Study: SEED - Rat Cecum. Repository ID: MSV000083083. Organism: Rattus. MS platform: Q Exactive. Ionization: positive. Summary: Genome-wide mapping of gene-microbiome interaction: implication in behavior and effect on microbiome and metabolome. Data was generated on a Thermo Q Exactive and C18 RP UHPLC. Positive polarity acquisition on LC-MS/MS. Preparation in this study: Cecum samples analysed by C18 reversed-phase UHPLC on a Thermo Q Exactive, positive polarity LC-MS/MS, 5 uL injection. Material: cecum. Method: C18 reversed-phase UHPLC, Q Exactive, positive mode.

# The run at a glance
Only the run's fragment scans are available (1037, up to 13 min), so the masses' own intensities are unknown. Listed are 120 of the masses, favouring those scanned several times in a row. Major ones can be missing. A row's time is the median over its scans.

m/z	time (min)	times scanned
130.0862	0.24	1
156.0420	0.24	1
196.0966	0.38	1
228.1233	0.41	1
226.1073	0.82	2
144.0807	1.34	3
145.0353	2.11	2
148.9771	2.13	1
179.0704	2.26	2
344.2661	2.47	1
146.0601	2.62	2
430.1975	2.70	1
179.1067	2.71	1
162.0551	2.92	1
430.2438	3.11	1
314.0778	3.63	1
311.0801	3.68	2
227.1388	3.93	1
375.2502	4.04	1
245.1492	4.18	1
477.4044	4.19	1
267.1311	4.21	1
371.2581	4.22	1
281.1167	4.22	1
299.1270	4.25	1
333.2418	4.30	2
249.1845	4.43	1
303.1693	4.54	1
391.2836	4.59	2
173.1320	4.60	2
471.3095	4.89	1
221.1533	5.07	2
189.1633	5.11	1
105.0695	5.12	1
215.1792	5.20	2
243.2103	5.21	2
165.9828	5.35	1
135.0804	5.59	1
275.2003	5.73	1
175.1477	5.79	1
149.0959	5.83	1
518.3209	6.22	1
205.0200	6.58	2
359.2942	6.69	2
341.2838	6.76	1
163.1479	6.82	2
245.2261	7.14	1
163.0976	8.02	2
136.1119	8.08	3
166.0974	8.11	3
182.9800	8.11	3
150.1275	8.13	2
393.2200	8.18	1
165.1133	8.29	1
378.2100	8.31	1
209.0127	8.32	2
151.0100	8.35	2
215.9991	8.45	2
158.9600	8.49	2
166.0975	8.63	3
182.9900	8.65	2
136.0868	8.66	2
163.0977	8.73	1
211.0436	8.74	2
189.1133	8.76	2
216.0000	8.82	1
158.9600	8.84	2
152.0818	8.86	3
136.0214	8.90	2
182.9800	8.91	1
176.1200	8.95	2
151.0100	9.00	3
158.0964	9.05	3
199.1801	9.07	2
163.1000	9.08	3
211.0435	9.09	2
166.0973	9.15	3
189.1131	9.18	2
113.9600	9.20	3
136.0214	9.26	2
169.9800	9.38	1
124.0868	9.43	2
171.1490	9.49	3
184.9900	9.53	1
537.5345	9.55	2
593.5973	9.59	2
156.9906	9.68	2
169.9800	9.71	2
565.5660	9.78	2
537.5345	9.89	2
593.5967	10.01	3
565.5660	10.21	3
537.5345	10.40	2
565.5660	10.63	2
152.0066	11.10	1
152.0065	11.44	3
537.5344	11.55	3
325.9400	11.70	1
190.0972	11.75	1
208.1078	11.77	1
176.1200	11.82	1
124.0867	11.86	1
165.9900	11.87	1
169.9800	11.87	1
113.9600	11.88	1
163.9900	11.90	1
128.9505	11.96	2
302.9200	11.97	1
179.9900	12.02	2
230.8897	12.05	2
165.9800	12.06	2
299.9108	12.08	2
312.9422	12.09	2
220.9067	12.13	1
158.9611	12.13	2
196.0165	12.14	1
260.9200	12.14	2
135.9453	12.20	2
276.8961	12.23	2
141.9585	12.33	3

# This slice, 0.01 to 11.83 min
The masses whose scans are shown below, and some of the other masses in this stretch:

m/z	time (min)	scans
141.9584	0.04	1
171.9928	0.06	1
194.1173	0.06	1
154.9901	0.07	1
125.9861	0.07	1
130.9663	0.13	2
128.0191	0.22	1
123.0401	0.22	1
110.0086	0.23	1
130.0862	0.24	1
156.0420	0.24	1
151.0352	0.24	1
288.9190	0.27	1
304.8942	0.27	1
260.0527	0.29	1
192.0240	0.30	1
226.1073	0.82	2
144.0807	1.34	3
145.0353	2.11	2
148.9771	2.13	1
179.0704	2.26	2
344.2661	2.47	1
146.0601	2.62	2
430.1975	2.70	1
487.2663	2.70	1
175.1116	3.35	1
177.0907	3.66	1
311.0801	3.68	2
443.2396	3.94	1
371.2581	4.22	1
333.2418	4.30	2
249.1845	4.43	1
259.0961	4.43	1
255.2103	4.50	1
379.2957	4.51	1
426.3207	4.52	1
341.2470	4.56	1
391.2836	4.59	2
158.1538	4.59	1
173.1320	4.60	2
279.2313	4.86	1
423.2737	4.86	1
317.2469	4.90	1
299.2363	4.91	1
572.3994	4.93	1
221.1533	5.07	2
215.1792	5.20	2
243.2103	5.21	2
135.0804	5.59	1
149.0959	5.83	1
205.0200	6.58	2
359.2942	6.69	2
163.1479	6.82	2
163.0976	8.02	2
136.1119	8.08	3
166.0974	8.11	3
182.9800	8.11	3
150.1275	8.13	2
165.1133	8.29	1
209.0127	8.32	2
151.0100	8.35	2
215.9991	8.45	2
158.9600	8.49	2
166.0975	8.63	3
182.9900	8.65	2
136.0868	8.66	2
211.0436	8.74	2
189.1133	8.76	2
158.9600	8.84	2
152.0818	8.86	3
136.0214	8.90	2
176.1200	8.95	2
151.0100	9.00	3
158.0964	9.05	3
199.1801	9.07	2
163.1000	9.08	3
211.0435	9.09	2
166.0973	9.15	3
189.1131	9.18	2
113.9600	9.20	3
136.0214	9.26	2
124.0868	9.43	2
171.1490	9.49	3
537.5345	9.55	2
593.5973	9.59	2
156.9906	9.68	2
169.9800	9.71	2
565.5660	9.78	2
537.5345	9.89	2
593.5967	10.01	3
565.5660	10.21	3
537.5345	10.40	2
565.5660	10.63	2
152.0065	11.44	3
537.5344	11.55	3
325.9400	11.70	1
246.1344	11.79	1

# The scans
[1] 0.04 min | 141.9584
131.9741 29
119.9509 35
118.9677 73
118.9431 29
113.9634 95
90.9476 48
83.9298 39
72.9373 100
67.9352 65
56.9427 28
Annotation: Likely inorganic or metal-containing ion.

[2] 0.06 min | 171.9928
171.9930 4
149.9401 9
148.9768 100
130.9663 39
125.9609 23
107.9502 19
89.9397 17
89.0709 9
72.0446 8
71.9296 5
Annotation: Likely inorganic or metal-containing ion.

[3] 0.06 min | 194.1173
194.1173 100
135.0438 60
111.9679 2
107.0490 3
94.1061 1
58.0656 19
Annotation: [M]+ of C11H16NO2; best candidate, uncertain: (4-carboxyphenyl)methyl-trimethylazanium, C[N+](C)(C)Cc1ccc(C(=O)O)cc1.
Structure candidates for C11H16NO2 [M]+, most likely first:
  (4-carboxyphenyl)methyl-trimethylazanium, C[N+](C)(C)Cc1ccc(C(=O)O)cc1: 58%
  (3-carboxyphenyl)methyl-trimethylazanium, C[N+](C)(C)Cc1cccc(C(=O)O)c1: 6%
  none of these: 36%
Fragment ions:
  194.1173 precursor
  135.0438 C8H7O2+ loss of C3H9N
  107.0490 C7H7O+ loss of C4H9NO
  58.0656 C3H8N+

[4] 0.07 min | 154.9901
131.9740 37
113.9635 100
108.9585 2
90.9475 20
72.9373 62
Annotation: Likely inorganic or metal-containing ion.

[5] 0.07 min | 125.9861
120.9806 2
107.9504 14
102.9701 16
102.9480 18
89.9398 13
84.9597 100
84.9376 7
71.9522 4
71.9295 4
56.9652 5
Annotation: Likely inorganic or metal-containing ion.

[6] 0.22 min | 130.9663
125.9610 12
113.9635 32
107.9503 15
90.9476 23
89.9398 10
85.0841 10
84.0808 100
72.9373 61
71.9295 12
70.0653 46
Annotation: Probably not a sample metabolite as such: iron adduct ion, FeC2H5NO2+.

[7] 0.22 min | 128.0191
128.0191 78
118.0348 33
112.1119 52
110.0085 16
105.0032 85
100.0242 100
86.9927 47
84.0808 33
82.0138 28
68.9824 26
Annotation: Probably not a sample metabolite as such: magnesium adduct ion, MgC3H6NO3+.

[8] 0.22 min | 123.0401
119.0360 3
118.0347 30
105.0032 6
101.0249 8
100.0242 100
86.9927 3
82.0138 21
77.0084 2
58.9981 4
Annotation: Probably not a sample metabolite as such: magnesium adduct ion, MgC4H7N2O+.

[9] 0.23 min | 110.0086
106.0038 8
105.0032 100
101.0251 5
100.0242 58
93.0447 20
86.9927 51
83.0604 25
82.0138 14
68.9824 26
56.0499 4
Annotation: Probably not a sample metabolite as such: magnesium adduct ion, MgC3H4NO2+.

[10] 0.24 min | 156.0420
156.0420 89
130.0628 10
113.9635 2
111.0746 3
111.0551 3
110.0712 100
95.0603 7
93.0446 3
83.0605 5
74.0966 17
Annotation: Likely inorganic or metal-containing ion. This scan alone may not settle the call.

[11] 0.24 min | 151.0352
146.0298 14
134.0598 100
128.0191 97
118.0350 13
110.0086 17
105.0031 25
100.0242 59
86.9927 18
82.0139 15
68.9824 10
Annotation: Probably not a sample metabolite as such: magnesium adduct ion, MgC5H7N2O2+.

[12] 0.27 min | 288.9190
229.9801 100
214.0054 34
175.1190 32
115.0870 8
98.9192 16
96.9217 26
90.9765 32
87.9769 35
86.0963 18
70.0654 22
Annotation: Likely inorganic or metal-containing ion.

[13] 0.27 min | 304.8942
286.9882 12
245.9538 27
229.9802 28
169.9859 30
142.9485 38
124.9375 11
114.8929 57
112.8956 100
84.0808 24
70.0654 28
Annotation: Likely inorganic or metal-containing ion.

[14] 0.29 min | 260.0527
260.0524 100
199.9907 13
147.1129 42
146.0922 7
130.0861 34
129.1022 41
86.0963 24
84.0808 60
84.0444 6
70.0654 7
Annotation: Ion formula probably C11H11NNaO5+. This ion alone may not settle the call.

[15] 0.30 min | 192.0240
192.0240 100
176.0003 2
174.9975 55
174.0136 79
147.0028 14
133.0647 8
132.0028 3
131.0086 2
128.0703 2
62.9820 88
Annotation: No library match. Formula: undetermined. Mass differences fit NH3 to 174.9975, H2O to 174.0136, CH3NO to 147.0028, C5H7NO3 to 62.9820.

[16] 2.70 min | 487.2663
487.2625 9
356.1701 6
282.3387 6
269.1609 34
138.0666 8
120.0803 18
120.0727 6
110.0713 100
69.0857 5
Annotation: C24H35N6O5+; most likely C24H34N6O5 as [M+H]+. No structure assigned.
Structure candidates for C24H34N6O5 [M+H]+, most likely first:
  CCC(C)C(NC(=O)C(Cc1cnc[nH]1)NC(=O)C(C)NC(=O)C(N)Cc1ccccc1)C(=O)O (in silico): 7%
  CC(C)CC(NC(=O)C(Cc1cnc[nH]1)NC(=O)C(C)NC(=O)C(N)Cc1ccccc1)C(=O)O (in silico): 7%
  none of these: 86%
Fragment ions:
  487.2625 precursor
  356.1701 C18H22N5O3+
  269.1609 C12H21N4O3+
  138.0666 C6H8N3O+
  120.0803 C8H10N+
  110.0713 C5H8N3+

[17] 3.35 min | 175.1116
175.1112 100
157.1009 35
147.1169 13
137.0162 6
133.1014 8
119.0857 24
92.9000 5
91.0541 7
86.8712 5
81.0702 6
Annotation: The ion is C12H15O+.
Fragment ions:
  175.1112 precursor
  157.1009 C12H13+ loss of H2O
  147.1169 C11H15+ loss of CO
  133.1014 C10H13+ loss of C2H2O
  119.0857 C9H11+ loss of C3H4O
  91.0541 C7H7+ loss of C5H8O
  81.0702 C6H9+ loss of C6H6O

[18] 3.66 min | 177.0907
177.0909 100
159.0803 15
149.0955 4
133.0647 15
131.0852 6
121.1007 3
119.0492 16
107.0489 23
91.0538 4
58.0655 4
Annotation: The ion is C11H13O2+.
Fragment ions:
  177.0909 precursor
  159.0803 C11H11O+ loss of H2O
  149.0955 C10H13O+ loss of CO
  133.0647 C9H9O+ loss of C2H4O
  131.0852 C10H11+ loss of CH2O2
  121.1007 C9H13+ loss of C2O2
  119.0492 C8H7O+ loss of C3H6O
  107.0489 C7H7O+ loss of C4H6O
  91.0538 C7H7+ loss of C4H6O2

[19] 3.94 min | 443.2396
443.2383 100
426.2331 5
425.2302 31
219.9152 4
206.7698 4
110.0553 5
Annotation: The ion is C24H36NaO6+.
Fragment ions:
  443.2383 precursor
  425.2302 C24H34NaO5+ loss of H2O

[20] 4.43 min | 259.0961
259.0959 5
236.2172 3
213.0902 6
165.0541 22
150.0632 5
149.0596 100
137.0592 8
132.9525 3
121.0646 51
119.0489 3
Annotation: The ion is C15H15O4+.
Fragment ions:
  259.0959 precursor
  213.0902 C14H13O2+ loss of CH2O2
  165.0541 C9H9O3+ loss of C6H6O
  149.0596 C9H9O2+
  137.0592 C8H9O2+
  121.0646 C8H9O+

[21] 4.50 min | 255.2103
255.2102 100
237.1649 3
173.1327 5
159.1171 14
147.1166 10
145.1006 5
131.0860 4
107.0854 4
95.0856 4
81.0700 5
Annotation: The ion is C19H27+.
Fragment ions:
  255.2102 precursor
  173.1327 C13H17+ loss of C6H10
  159.1171 C12H15+ loss of C7H12
  147.1166 C11H15+
  145.1006 C11H13+
  131.0860 C10H11+
  107.0854 C8H11+
  95.0856 C7H11+
  81.0700 C6H9+

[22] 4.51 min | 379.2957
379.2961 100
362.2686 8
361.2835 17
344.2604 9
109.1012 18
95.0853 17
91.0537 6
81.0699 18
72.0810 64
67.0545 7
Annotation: The ion is C22H39N2O3+.
Fragment ions:
  379.2961 precursor
  362.2686 C22H36NO3+ loss of NH3
  361.2835 C22H37N2O2+ loss of H2O
  109.1012 C8H13+
  95.0853 C7H11+
  91.0537 C7H7+
  81.0699 C6H9+
  72.0810 C4H10N+
  67.0545 C5H7+

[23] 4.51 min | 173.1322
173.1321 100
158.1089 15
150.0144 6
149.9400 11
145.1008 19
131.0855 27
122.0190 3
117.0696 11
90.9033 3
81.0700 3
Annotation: The ion is C13H17+.
Structure candidates, most likely first:
  1,4,4-trimethyl-2,3-dihydronaphthalen-1-ol, CC1(C)CCC(C)(O)c2ccccc21 as [M+H-H2O]+: 17%
  1,1,6-Trimethyl-1,2-dihydronaphthalene, Cc1ccc2c(c1)C=CCC2(C)C as [M+H]+: 6%
  2-(5,6,7,8-tetrahydronaphthalen-2-yl)propan-2-ol, CC(C)(O)c1ccc2c(c1)CCCC2 as [M+H-H2O]+: 5%
  none of these: 72%
Fragment ions:
  173.1321 precursor
  158.1089 C12H14+•
  145.1008 C11H13+ loss of C2H4
  131.0855 C10H11+ loss of C3H6
  117.0696 C9H9+ loss of C4H8
  81.0700 C6H9+ loss of C7H8

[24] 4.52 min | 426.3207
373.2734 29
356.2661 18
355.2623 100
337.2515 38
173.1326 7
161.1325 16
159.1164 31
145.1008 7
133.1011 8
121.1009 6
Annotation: Likely Muricholic acid, CC(CCC(=O)O)C1CCC2C3C(O)C(O)C4CC(O)CCC4(C)C3CCC12C (C24H40O5, [M+NH4]+). Likely class: Steroids and steroid derivatives.
Structure candidates for C24H40O5 [M+NH4]+, most likely first:
  Muricholic acid, CC(CCC(=O)O)C1CCC2C3C(O)C(O)C4CC(O)CCC4(C)C3CCC12C: 72%
  CC(CCC(=O)O)C1CCC2C3C(O)CC4CC(O)CCC4(C)C3C(O)CC12C: 5%
  none of these: 23%
Fragment ions:
  373.2734 C24H37O3+ loss of 2 H2O + NH3
  355.2623 C24H35O2+
  337.2515 C24H33O+
  173.1326 C13H17+
  161.1325 C12H17+
  159.1164 C12H15+
  145.1008 C11H13+
  133.1011 C10H13+
  121.1009 C9H13+

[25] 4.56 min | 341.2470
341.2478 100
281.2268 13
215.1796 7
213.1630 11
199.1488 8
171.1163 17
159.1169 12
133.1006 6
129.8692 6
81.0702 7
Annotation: The ion is C23H33O2+.
Structure candidates, most likely first:
  C#CC1(OC(C)=O)CCC2C3CCC4CC=CCC4(C)C3CCC21C as [M+H]+: 24%
  CC(=O)OC1CCC2(C)C(CCC3C2CCC2(C)C(OC(C)=O)CCC32)C1 as [M+H-2H2O]+: 5%
  CC=C1CCC2C(=C1C)CC1C2CC=C2CC(OC(C)=O)CCC21C as [M+H]+: 5%
  C=CC1(O)CCC2C3CC=C4CC(OC(C)=O)CCC4(C)C3CCC21C as [M+H-H2O]+: 4%
  CC(=O)OC1CCC2(C)C(CCC3C4CC=C(C(C)=O)C4(C)CCC32)C1 as [M+H-H2O]+: 3%
  none of these: 59%
Fragment ions:
  341.2478 precursor
  281.2268 C21H29+ loss of C2H4O2
  215.1796 C16H23+
  213.1630 C16H21+
  199.1488 C15H19+
  171.1163 C13H15+
  159.1169 C12H15+
  133.1006 C10H13+
  81.0702 C6H9+

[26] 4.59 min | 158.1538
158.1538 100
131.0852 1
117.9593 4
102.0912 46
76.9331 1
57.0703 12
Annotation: C9H20NO+; most likely C9H19NO as [M+H]+. No structure assigned.
Fragment ions:
  158.1538 precursor
  102.0912 C5H12NO+ loss of C4H8
  57.0703 C4H9+

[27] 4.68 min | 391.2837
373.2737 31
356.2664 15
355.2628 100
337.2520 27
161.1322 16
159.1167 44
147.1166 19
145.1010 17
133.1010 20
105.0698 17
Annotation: Comes out with scan 24, and the two masses fit one molecule, C24H40O5, as [M+NH4]+ there and [M+H-H2O]+ here. That would make the ion C24H39O4+.
Structure candidates for C24H38O4 [M+H]+, most likely first:
  CC(CCC(=O)O)C1CCC2C3CC(=O)C4CC(O)CCC4(C)C3CCC12C: 9%
  3beta,7beta-Dihydroxychol-5-en-24-oic Acid, CC(CCC(=O)O)C1CCC2C3C(O)C=C4CC(O)CCC4(C)C3CCC12C: 5%
  none of these: 86%
Fragment ions:
  373.2737 C24H37O3+ loss of H2O
  355.2628 C24H35O2+ loss of 2 H2O
  337.2520 C24H33O+ loss of 3 H2O
  161.1322 C12H17+
  159.1167 C12H15+
  147.1166 C11H15+
  145.1010 C11H13+
  133.1010 C10H13+
  105.0698 C8H9+

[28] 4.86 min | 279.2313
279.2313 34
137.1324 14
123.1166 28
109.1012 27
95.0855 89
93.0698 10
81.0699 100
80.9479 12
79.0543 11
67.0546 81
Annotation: The ion is C18H31O2+.
Fragment ions:
  279.2313 precursor
  137.1324 C10H17+
  123.1166 C9H15+
  109.1012 C8H13+
  95.0855 C7H11+
  93.0698 C7H9+
  81.0699 C6H9+
  79.0543 C6H7+
  67.0546 C5H7+

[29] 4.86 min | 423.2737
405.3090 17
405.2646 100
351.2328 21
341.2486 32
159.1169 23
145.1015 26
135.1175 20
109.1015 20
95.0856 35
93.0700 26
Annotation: The ion is C24H39O6+.
Fragment ions:
  405.2646 C24H37O5+ loss of H2O
  351.2328 C24H31O2+
  341.2486 C23H33O2+
  159.1169 C12H15+
  145.1015 C11H13+
  135.1175 C10H15+
  109.1015 C8H13+
  95.0856 C7H11+
  93.0700 C7H9+

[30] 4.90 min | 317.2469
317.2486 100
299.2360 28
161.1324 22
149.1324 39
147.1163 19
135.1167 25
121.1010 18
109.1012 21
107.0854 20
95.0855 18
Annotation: The ion is C21H33O2+.
Structure candidates for C21H32O2 [M+H]+, most likely first:
  CC(=O)C1=CCC2C3CCC4CC(O)CCC4(C)C3CCC12C: 23%
  CC(=O)C1CC(=O)C2C3CCC4CCCCC4(C)C3CCC12C: 3%
  none of these: 74%
Fragment ions:
  317.2486 precursor
  299.2360 C21H31O+ loss of H2O
  161.1324 C12H17+
  149.1324 C11H17+
  147.1163 C11H15+
  135.1167 C10H15+
  121.1010 C9H13+
  109.1012 C8H13+
  107.0854 C8H11+
  95.0855 C7H11+

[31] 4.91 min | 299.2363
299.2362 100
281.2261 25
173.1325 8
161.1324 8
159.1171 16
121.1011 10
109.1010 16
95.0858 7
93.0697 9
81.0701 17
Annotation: The ion is C21H31O+.
Fragment ions:
  299.2362 precursor
  281.2261 C21H29+ loss of H2O
  173.1325 C13H17+
  161.1324 C12H17+
  159.1171 C12H15+
  121.1011 C9H13+
  109.1010 C8H13+
  95.0858 C7H11+
  93.0697 C7H9+
  81.0701 C6H9+

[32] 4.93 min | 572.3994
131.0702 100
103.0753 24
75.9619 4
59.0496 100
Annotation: C27H58NO11+; most likely C27H54O11 as [M+NH4]+. No structure assigned.
Structure candidates for C27H54O11 [M+NH4]+, most likely first:
  CC(O)COC(C)COC(C)COC(C)COC(C)COC(C)COC(C)COC(C)COC(C)C(=O)O (in silico): 10%
  CC(O)COC(C)COC(C)COC(C)C(=O)OC(C)COC(C)COC(C)COC(C)COC(C)CO: 8%
  CC(O)COC(C)COC(C)COC(C)COC(C)COC(C)COC(C)COC(C)COCCC(=O)O: 7%
  none of these: 75%
Fragment ions:
  131.0702 C6H11O3+
  103.0753 C5H11O2+
  59.0496 C3H7O+

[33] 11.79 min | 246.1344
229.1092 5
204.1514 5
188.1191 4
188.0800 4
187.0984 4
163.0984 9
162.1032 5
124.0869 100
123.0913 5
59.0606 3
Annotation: Ion formula probably C12H16N5O+.
Fragment ions:
  163.0984 C8H11N4+ loss of C4H5NO
  162.1032 C9H12N3+ loss of C3H4N2O
  124.0869 C6H10N3+
  123.0913 C7H11N2+

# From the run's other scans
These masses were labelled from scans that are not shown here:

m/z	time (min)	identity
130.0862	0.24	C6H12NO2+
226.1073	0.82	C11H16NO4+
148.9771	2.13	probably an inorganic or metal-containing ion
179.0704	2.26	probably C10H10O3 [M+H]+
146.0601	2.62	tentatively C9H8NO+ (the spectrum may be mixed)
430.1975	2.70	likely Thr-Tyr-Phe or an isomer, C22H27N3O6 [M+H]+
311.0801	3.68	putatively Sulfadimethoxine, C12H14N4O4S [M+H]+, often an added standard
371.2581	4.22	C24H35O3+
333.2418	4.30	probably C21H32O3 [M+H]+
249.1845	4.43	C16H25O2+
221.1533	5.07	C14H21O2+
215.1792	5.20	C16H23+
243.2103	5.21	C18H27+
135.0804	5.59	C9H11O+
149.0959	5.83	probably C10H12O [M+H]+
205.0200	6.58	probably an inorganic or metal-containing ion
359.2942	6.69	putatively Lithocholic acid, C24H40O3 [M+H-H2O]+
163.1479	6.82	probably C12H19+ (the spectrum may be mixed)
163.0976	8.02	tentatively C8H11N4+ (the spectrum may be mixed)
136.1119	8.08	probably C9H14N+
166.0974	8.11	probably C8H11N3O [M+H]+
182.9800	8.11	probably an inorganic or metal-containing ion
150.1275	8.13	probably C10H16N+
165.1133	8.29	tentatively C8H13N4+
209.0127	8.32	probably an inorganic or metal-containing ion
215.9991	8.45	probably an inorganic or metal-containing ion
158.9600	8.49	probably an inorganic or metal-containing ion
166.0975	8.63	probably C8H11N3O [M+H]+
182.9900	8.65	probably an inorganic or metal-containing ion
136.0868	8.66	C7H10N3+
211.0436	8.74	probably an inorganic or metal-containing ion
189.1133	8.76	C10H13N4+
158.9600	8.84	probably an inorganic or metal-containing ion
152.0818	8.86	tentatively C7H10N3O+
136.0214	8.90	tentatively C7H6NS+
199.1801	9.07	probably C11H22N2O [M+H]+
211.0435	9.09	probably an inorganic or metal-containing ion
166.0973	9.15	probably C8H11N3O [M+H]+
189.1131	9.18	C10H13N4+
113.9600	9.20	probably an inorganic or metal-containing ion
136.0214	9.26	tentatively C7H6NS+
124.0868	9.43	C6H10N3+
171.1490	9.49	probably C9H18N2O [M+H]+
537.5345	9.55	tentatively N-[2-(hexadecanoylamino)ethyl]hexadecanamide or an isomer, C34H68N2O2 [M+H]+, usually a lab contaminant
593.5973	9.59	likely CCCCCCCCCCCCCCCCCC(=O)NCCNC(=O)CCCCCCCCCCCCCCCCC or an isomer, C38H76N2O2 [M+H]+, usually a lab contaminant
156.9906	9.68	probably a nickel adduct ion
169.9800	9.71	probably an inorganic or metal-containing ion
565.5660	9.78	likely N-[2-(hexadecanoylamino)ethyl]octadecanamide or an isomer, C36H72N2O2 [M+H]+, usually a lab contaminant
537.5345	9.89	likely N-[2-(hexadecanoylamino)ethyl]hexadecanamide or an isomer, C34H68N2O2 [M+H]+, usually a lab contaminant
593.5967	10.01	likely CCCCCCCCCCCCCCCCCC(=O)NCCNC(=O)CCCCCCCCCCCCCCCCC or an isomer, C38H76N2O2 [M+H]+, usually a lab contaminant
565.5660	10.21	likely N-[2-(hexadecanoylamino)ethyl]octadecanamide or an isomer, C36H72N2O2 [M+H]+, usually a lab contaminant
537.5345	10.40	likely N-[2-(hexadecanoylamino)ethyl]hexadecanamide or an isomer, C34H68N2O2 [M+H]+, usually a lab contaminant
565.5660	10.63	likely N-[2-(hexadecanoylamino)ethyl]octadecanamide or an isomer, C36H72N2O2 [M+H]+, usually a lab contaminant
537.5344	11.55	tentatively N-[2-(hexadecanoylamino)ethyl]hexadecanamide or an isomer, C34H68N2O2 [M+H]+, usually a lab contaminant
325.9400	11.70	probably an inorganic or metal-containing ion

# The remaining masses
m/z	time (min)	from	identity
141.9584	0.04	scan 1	probably an inorganic or metal-containing ion
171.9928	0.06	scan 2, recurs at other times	probably an inorganic or metal-containing ion (perhaps background, or a peak's tail)
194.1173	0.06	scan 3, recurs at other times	tentatively (4-carboxyphenyl)methyl-trimethylazanium, C11H16NO2 [M]+, usually a lab contaminant (perhaps background, or a peak's tail)
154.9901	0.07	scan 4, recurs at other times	probably an inorganic or metal-containing ion (perhaps background, or a peak's tail)
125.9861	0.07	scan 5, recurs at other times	probably an inorganic or metal-containing ion (perhaps background, or a peak's tail)
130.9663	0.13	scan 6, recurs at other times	probably an iron adduct ion (perhaps background, or a peak's tail)
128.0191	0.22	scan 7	probably a magnesium adduct ion
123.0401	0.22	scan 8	probably a magnesium adduct ion
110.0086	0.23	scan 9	probably a magnesium adduct ion
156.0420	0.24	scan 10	probably an inorganic or metal-containing ion
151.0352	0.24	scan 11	probably a magnesium adduct ion
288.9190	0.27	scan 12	probably an inorganic or metal-containing ion
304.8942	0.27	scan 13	probably an inorganic or metal-containing ion
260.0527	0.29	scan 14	tentatively C11H11NNaO5+
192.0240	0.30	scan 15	unknown
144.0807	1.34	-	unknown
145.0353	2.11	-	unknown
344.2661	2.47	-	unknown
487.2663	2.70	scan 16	probably C24H34N6O5 [M+H]+
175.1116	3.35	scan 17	C12H15O+
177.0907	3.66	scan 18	C11H13O2+
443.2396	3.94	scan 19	C24H36NaO6+
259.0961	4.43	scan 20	C15H15O4+
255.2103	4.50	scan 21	C19H27+
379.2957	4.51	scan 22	C22H39N2O3+
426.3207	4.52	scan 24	likely Muricholic acid, C24H40O5 [M+NH4]+
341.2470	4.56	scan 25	C23H33O2+
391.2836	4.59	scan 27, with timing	probably [M+H-H2O]+ of the molecule that gives 426.3207 (likely Muricholic acid)
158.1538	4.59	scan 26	probably C9H19NO [M+H]+
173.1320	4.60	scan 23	C13H17+
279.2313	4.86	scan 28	C18H31O2+
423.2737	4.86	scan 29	C24H39O6+
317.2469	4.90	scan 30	C21H33O2+
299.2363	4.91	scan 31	C21H31O+
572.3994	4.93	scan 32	probably C27H54O11 [M+NH4]+
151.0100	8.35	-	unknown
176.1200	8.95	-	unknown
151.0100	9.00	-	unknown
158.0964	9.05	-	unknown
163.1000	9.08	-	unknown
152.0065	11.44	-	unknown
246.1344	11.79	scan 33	tentatively C12H16N5O+

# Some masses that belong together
- At 4.52 min, 2 masses probably come from one molecule, likely Muricholic acid (C24H40O5): 426.3207 [M+NH4]+ and 391.2836 [M+H-H2O]+.